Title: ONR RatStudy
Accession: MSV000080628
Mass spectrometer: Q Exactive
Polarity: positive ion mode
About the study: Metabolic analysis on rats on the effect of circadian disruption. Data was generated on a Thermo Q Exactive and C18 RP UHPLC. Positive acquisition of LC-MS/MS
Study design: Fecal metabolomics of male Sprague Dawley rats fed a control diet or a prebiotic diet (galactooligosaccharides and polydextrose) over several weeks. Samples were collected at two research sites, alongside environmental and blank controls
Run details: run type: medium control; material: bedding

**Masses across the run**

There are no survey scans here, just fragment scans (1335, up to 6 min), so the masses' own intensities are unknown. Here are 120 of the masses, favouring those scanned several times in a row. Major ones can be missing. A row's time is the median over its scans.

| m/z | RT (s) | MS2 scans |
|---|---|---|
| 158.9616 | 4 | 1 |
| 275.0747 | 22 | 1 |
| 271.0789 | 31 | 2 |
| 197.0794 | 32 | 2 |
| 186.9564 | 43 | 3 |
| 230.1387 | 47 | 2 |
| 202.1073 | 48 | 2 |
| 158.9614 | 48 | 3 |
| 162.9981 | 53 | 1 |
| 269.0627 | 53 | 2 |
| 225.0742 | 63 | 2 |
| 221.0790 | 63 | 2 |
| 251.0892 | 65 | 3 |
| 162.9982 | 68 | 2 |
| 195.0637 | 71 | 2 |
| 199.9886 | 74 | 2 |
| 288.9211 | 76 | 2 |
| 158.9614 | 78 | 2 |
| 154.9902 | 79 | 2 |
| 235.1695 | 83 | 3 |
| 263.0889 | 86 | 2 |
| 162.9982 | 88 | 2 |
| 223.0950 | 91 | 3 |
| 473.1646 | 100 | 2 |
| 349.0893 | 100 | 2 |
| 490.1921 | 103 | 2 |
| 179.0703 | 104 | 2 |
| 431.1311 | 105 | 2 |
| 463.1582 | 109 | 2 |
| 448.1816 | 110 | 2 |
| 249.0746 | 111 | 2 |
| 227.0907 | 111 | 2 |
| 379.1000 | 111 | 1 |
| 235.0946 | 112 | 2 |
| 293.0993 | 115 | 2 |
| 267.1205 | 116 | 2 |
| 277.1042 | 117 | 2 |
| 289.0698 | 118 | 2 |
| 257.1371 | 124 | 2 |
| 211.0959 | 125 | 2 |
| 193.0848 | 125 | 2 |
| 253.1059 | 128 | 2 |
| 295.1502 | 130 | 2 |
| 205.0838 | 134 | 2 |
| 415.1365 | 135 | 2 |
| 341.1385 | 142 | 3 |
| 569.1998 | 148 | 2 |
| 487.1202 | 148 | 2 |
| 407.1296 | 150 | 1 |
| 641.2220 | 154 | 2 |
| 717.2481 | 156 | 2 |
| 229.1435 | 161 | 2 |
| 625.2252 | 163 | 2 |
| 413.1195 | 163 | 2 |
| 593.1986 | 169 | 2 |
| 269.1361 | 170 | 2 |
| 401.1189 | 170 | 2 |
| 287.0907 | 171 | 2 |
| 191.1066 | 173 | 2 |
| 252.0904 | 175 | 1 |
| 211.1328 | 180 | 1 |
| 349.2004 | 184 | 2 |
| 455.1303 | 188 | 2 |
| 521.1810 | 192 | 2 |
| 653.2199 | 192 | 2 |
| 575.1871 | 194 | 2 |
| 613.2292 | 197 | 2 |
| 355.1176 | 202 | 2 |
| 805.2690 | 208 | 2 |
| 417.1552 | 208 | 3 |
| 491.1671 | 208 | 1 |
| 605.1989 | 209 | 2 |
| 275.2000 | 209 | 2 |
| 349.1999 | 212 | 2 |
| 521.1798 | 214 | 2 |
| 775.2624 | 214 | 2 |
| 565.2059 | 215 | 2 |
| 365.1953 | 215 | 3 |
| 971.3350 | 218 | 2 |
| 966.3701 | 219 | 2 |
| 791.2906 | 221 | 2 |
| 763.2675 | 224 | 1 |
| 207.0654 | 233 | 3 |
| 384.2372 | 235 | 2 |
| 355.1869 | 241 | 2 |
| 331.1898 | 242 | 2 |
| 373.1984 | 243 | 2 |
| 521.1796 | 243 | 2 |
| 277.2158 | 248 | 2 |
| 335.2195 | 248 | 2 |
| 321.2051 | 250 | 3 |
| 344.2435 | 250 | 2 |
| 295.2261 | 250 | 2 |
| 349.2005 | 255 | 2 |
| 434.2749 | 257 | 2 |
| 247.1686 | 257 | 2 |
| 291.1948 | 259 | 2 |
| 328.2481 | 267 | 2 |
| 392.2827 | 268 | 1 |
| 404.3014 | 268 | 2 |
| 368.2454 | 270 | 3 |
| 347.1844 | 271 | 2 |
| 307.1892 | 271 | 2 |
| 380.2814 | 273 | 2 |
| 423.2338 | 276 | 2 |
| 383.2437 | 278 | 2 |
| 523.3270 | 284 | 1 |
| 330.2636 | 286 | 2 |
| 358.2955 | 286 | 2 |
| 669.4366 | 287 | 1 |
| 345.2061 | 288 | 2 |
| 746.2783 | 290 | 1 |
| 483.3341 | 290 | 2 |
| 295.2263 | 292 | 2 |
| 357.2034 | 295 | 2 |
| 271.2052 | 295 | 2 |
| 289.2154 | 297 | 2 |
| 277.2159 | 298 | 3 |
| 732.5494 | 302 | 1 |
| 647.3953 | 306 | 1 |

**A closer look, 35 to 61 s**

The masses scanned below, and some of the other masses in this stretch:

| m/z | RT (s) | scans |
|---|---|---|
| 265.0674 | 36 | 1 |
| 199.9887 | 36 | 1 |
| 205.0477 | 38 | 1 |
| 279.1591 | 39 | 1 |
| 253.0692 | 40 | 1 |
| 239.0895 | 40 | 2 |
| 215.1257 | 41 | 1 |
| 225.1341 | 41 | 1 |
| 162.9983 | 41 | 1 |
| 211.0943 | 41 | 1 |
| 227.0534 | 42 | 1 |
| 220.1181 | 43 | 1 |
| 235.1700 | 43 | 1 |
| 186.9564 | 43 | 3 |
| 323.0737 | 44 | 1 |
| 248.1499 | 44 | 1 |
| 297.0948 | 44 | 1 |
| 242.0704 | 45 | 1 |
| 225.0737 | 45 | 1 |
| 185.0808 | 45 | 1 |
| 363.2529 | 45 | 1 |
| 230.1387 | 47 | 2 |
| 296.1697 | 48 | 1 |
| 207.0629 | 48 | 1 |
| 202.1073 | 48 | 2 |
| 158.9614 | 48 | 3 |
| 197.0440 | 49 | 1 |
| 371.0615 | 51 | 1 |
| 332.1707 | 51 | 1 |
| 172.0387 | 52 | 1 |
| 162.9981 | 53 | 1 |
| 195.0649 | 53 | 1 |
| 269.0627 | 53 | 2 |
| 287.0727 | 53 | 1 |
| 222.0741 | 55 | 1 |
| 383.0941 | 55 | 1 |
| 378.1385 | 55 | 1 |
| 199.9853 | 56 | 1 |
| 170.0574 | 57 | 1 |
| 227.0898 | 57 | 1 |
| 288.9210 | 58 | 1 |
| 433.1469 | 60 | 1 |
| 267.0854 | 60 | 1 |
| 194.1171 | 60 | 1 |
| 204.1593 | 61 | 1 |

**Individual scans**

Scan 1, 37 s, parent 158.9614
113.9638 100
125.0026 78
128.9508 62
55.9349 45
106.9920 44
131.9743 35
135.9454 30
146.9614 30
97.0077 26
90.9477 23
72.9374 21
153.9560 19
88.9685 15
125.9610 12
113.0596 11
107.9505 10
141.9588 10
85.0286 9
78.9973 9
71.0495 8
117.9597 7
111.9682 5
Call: Likely salt cluster ion.

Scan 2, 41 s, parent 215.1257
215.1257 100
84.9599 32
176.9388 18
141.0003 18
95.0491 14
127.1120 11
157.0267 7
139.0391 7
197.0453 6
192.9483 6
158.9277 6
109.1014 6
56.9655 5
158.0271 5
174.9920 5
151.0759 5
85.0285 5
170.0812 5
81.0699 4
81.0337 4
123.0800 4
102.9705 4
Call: Formula: undetermined. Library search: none.

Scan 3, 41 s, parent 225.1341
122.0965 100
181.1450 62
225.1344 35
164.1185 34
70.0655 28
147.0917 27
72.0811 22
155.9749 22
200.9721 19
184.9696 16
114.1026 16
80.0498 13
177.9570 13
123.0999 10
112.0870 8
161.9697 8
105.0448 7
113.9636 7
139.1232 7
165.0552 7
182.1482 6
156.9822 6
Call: C10H17N4O2+; most likely C10H16N4O2 as [M+H]+. No structure assigned.
Assigned peaks: 70.0655 = C4H8N+ | 72.0811 = C4H10N+ | 80.0498 = C5H6N+ | 105.0448 = C6H5N2+ | 112.0870 = C5H10N3+ | 114.1026 = C5H12N3+ | 122.0965 = C8H12N+ | 139.1232 = C8H15N2+ | 147.0917 = C9H11N2+ | 164.1185 = C9H14N3+ | 181.1450 = C9H17N4+ | 225.1344 = precursor

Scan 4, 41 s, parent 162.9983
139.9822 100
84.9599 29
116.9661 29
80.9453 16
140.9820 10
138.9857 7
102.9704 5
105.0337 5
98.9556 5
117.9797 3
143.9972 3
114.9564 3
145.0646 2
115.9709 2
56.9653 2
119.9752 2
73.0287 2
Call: Likely inorganic or metal-containing ion.

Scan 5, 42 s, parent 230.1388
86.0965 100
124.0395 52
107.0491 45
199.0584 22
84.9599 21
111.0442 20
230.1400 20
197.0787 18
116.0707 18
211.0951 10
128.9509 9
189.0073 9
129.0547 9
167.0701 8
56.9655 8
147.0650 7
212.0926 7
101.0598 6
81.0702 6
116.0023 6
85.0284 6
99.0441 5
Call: Tentative composition C11H20NO4+. Class: Carboxylic acids and derivatives.
Assigned peaks: 81.0702 = C6H9+ | 85.0284 = C4H5O2+ | 86.0965 = C5H12N+ | 99.0441 = C5H7O2+ | 101.0598 = C5H9O2+ | 107.0491 = C7H7O+ | 111.0442 = C6H7O2+ | 116.0707 = C5H10NO2+ | 124.0395 = C6H6NO2+ | 129.0547 = C6H9O3+ | 147.0650 = C6H11O4+ | 167.0701 = C9H11O3+ | 230.1400 = precursor

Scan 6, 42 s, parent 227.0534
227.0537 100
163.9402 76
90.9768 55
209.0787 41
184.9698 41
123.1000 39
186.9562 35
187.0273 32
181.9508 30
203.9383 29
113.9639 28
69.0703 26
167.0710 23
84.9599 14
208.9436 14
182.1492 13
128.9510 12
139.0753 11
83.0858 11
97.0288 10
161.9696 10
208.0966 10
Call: By mass alone: 97.0288 C5H5O2+, 69.0703 C5H9+. Formula: undetermined. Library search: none.

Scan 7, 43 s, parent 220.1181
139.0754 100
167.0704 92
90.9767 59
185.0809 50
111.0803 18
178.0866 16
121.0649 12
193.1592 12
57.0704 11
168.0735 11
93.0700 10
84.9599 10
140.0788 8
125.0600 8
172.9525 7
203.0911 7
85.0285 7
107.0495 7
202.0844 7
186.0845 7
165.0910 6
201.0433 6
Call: C9H18NO5+; most likely C9H14O5 as [M+NH4]+. No structure assigned.
Assigned peaks: 57.0704 = C4H9+ | 85.0285 = C4H5O2+ | 93.0700 = C7H9+ | 107.0495 = C7H7O+ | 111.0803 = C7H11O+ | 121.0649 = C8H9O+ | 125.0600 = C7H9O2+ | 139.0754 = C8H11O2+ | 167.0704 = C9H11O3+ | 185.0809 = C9H13O4+ | 203.0911 = C9H15O5+

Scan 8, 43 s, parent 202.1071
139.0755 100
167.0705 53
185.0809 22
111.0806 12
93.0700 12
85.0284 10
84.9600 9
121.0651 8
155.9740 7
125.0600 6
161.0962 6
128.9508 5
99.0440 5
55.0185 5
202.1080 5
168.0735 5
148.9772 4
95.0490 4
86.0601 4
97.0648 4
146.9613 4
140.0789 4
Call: The ion is C9H16NO4+.
Assigned peaks: 55.0185 = C3H3O+ | 85.0284 = C4H5O2+ | 93.0700 = C7H9+ | 95.0490 = C6H7O+ | 99.0440 = C5H7O2+ | 111.0806 = C7H11O+ | 121.0651 = C8H9O+ | 125.0600 = C7H9O2+ | 139.0755 = C8H11O2+ | 167.0705 = C9H11O3+ | 185.0809 = C9H13O4+ | 202.1080 = precursor

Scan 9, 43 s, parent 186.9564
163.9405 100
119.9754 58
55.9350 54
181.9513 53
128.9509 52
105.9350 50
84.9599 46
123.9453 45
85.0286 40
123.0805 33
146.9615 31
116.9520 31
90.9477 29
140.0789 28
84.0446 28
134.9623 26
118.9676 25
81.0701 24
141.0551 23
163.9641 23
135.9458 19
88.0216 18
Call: Likely inorganic or metal-containing ion.

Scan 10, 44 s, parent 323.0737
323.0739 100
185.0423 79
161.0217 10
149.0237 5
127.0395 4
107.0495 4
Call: C13H16NaO8+; most likely C13H16O8 as [M+Na]+. No structure assigned.
Assigned peaks: 107.0495 = C7H7O+ | 127.0395 = C6H7O3+ | 149.0237 = C8H5O3+ | 161.0217 = C7H6NaO3+ | 185.0423 = C6H10NaO5+ | 323.0739 = precursor
Candidates for C13H16O8 [M+Na]+, with the chance of each: 7% 1-(4-Hydroxybenzoyl)glucose, O=C(OC1OC(CO)C(O)C(O)C1O)c1ccc(O)cc1 | 5% O=C(O)c1cccc(OC2OC(CO)C(O)C(O)C2O)c1 | 4% Benzoic acid + 1O, O-Hex, O=C(O)c1ccccc1OC1OC(CO)C(O)C(O)C1O | 84% none of these

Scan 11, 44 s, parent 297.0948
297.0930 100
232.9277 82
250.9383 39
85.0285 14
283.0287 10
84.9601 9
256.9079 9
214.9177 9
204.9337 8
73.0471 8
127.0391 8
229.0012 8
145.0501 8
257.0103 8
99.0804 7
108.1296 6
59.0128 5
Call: Likely inorganic or metal-containing ion.

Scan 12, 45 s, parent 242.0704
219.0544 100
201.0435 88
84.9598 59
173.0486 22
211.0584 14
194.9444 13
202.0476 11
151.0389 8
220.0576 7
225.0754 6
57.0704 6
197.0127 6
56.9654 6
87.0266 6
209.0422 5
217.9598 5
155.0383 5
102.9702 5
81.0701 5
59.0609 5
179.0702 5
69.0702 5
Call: Probably not a sample metabolite as such: calcium adduct ion, CaC9H16NO4+.

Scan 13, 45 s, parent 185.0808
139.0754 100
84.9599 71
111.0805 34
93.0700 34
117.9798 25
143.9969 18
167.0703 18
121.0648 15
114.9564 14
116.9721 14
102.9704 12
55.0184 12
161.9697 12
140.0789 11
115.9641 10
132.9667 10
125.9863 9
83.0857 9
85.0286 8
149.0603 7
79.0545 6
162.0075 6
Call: Comes out with scan 7, and together they fit one molecule, C9H14O5, as [M+NH4]+ there and [M+H-H2O]+ here. The ion is then C9H13O4+.
Assigned peaks: 55.0184 = C3H3O+ | 79.0545 = C6H7+ | 83.0857 = C6H11+ | 85.0286 = C4H5O2+ | 93.0700 = C7H9+ | 111.0805 = C7H11O+ | 121.0648 = C8H9O+ | 139.0754 = C8H11O2+ | 149.0603 = C9H9O2+ | 167.0703 = C9H11O3+

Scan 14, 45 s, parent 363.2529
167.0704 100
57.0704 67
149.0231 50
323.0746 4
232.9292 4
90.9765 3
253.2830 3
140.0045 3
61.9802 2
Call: The ion is C22H35O4+.
Assigned peaks: 57.0704 = C4H9+ | 149.0231 = C8H5O3+ | 167.0704 = C9H11O3+
Candidates for C22H34O4 [M+H]+, with the chance of each: 14% Diisoheptyl phthalate, CC(C)CCCCOC(=O)c1ccccc1C(=O)OCCCCC(C)C | 10% Diheptyl phthalate, CCCCCCCOC(=O)c1ccccc1C(=O)OCCCCCCC | 76% none of these

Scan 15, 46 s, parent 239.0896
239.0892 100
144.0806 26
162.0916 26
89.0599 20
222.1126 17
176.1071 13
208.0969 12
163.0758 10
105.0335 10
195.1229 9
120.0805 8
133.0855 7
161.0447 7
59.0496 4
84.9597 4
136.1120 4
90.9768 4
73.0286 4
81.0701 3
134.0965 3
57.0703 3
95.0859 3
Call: By mass alone: 144.0806 C10H10N+, 134.0965 C9H12N+, 120.0805 C8H10N+, 95.0859 C7H11+, 89.0599 C4H9O2+, 81.0701 C6H9+, 73.0286 C3H5O2+, 59.0496 C3H7O+, 57.0703 C4H9+. Formula: undetermined. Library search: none.

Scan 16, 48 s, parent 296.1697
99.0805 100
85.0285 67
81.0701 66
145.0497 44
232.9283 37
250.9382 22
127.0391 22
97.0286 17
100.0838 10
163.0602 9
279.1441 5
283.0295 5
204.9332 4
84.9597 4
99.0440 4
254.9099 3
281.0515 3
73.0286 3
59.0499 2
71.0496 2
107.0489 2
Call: C12H26NO7+; most likely C12H22O7 as [M+NH4]+. No structure assigned. Class: Organooxygen compounds.
Assigned peaks: 81.0701 = C6H9+ | 85.0285 = C4H5O2+ | 97.0286 = C5H5O2+ | 99.0805 = C6H11O+ | 127.0391 = C6H7O3+ | 145.0497 = C6H9O4+ | 163.0602 = C6H11O5+ | 279.1441 = C12H23O7+
Candidates for C12H22O7 [M+NH4]+, with the chance of each: 6% OCC1OC(OC2CCC(O)CC2)C(O)C(O)C1O | 4% OCC1OC(OC2CCCCC2O)C(O)C(O)C1O (in silico) | 90% none of these

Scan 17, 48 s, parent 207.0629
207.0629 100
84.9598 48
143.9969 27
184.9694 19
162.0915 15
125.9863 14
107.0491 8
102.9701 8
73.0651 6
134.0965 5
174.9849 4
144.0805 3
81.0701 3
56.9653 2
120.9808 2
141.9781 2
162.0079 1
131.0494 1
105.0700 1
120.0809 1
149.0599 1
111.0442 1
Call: Tentative composition C9H12NaO4+. The call may need more than this one scan. Some main peaks are unassigned, so the spectrum may be mixed.

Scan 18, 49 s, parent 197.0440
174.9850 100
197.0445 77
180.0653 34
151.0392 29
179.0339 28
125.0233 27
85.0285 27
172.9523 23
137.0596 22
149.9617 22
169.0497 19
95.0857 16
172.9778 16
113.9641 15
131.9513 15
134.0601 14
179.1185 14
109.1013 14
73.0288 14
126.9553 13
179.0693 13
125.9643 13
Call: Tentative composition C9H9O5+. The call may need more than this one scan. Some main peaks are unassigned, so the spectrum may be mixed.

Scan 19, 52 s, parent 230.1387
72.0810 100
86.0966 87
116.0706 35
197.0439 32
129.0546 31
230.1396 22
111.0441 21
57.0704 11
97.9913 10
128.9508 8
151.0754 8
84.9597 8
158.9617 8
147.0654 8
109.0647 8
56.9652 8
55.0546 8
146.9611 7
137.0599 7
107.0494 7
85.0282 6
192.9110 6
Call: The ion is C11H20NO4+.
Assigned peaks: 55.0546 = C4H7+ | 57.0704 = C4H9+ | 85.0282 = C4H5O2+ | 107.0494 = C7H7O+ | 109.0647 = C7H9O+ | 111.0441 = C6H7O2+ | 129.0546 = C6H9O3+ | 137.0599 = C8H9O2+ | 147.0654 = C6H11O4+ | 151.0754 = C9H11O2+ | 230.1396 = precursor

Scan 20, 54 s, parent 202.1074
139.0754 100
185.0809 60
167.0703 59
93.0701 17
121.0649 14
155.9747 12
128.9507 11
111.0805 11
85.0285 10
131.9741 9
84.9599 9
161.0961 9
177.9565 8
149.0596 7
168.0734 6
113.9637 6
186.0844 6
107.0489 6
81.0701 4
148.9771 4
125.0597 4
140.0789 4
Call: C9H16NO4+; most likely C9H12O4 as [M+NH4]+. No structure assigned.
Assigned peaks: 85.0285 = C4H5O2+ | 93.0701 = C7H9+ | 107.0489 = C7H7O+ | 111.0805 = C7H11O+ | 121.0649 = C8H9O+ | 139.0754 = C8H11O2+ | 149.0596 = C9H9O2+ | 167.0703 = C9H11O3+ | 185.0809 = C9H13O4+
Candidates for C9H12O4 [M+NH4]+, with the chance of each: 7% 6-(5-oxooxolan-2-yl)oxan-2-one, O=C1CCCC(C2CCC(=O)O2)O1 | 3% CC1(C2CCC(=O)O2)CCC(=O)O1 (in silico) | 90% none of these

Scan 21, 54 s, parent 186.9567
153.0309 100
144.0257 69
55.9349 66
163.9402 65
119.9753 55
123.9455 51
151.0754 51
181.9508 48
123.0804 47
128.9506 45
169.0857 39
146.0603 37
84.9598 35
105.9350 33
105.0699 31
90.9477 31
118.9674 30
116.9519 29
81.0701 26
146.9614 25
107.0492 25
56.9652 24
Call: Probably not a sample metabolite as such: iron adduct ion, FeC4H5NO4+.

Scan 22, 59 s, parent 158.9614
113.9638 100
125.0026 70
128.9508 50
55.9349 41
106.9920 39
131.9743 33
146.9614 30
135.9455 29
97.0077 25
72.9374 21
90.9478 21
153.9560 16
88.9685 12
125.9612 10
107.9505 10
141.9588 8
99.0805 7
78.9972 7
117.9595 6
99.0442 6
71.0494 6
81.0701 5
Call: Likely salt cluster ion.

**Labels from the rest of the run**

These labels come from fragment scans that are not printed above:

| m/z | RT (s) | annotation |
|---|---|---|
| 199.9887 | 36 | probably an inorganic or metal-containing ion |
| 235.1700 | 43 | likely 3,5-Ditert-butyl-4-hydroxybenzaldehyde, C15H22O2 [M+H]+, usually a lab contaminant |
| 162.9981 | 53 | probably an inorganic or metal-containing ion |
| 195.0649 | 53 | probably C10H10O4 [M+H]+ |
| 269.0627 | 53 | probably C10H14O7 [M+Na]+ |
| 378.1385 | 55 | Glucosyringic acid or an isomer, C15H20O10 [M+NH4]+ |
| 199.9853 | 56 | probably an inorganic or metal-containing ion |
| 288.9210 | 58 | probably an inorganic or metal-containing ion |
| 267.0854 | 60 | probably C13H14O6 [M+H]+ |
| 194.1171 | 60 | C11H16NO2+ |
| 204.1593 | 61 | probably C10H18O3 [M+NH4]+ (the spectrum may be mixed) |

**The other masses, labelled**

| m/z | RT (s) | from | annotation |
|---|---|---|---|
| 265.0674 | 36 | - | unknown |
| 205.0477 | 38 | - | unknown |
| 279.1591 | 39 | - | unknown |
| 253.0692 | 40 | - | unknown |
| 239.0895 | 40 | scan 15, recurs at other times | unknown (perhaps background, or a peak's tail) |
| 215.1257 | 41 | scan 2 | unknown |
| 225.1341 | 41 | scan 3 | probably C10H16N4O2 [M+H]+ |
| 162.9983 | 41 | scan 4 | probably an inorganic or metal-containing ion |
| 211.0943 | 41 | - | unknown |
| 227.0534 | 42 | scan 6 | unknown |
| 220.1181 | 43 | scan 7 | probably C9H14O5 [M+NH4]+ |
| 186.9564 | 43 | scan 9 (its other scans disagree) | probably an inorganic or metal-containing ion |
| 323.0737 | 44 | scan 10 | probably C13H16O8 [M+Na]+ |
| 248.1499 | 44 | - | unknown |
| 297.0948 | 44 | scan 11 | probably an inorganic or metal-containing ion |
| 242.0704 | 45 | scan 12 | probably a calcium adduct ion |
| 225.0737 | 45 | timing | probably [M+Na]+ of the molecule that gives 220.1181 (C9H14O5) |
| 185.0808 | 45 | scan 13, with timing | probably [M+H]+ of the molecule that gives 202.1073 (C9H12O4) |
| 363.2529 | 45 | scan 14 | C22H35O4+ |
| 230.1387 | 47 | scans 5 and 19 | tentatively C11H20NO4+ |
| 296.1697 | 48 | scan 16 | probably C12H22O7 [M+NH4]+ |
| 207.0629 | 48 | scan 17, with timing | probably [M+Na]+ of the molecule that gives 202.1073 (C9H12O4) |
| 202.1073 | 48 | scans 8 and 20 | probably C9H12O4 [M+NH4]+ |
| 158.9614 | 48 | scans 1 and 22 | probably a salt cluster ion |
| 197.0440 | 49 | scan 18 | tentatively C9H9O5+ (the spectrum may be mixed) |
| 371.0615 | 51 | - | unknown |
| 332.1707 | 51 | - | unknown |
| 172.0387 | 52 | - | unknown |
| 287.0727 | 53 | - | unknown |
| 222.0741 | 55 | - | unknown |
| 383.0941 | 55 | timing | probably [M+Na]+ of the molecule that gives 378.1385 (Glucosyringic acid or an isomer) |
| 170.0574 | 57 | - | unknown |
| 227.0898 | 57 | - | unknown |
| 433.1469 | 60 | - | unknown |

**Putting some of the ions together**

- At 43 s, 2 masses probably come from one molecule, C9H14O5: 220.1181 [M+NH4]+ and 225.0737 [M+Na]+.
- At 48 s, 3 masses probably come from one molecule, C9H12O4: 202.1073 [M+NH4]+, 185.0808 [M+H]+ and 207.0629 [M+Na]+.
- At 55 s, 2 masses probably come from one molecule, Glucosyringic acid or an isomer (C15H20O10): 378.1385 [M+NH4]+ and 383.0941 [M+Na]+.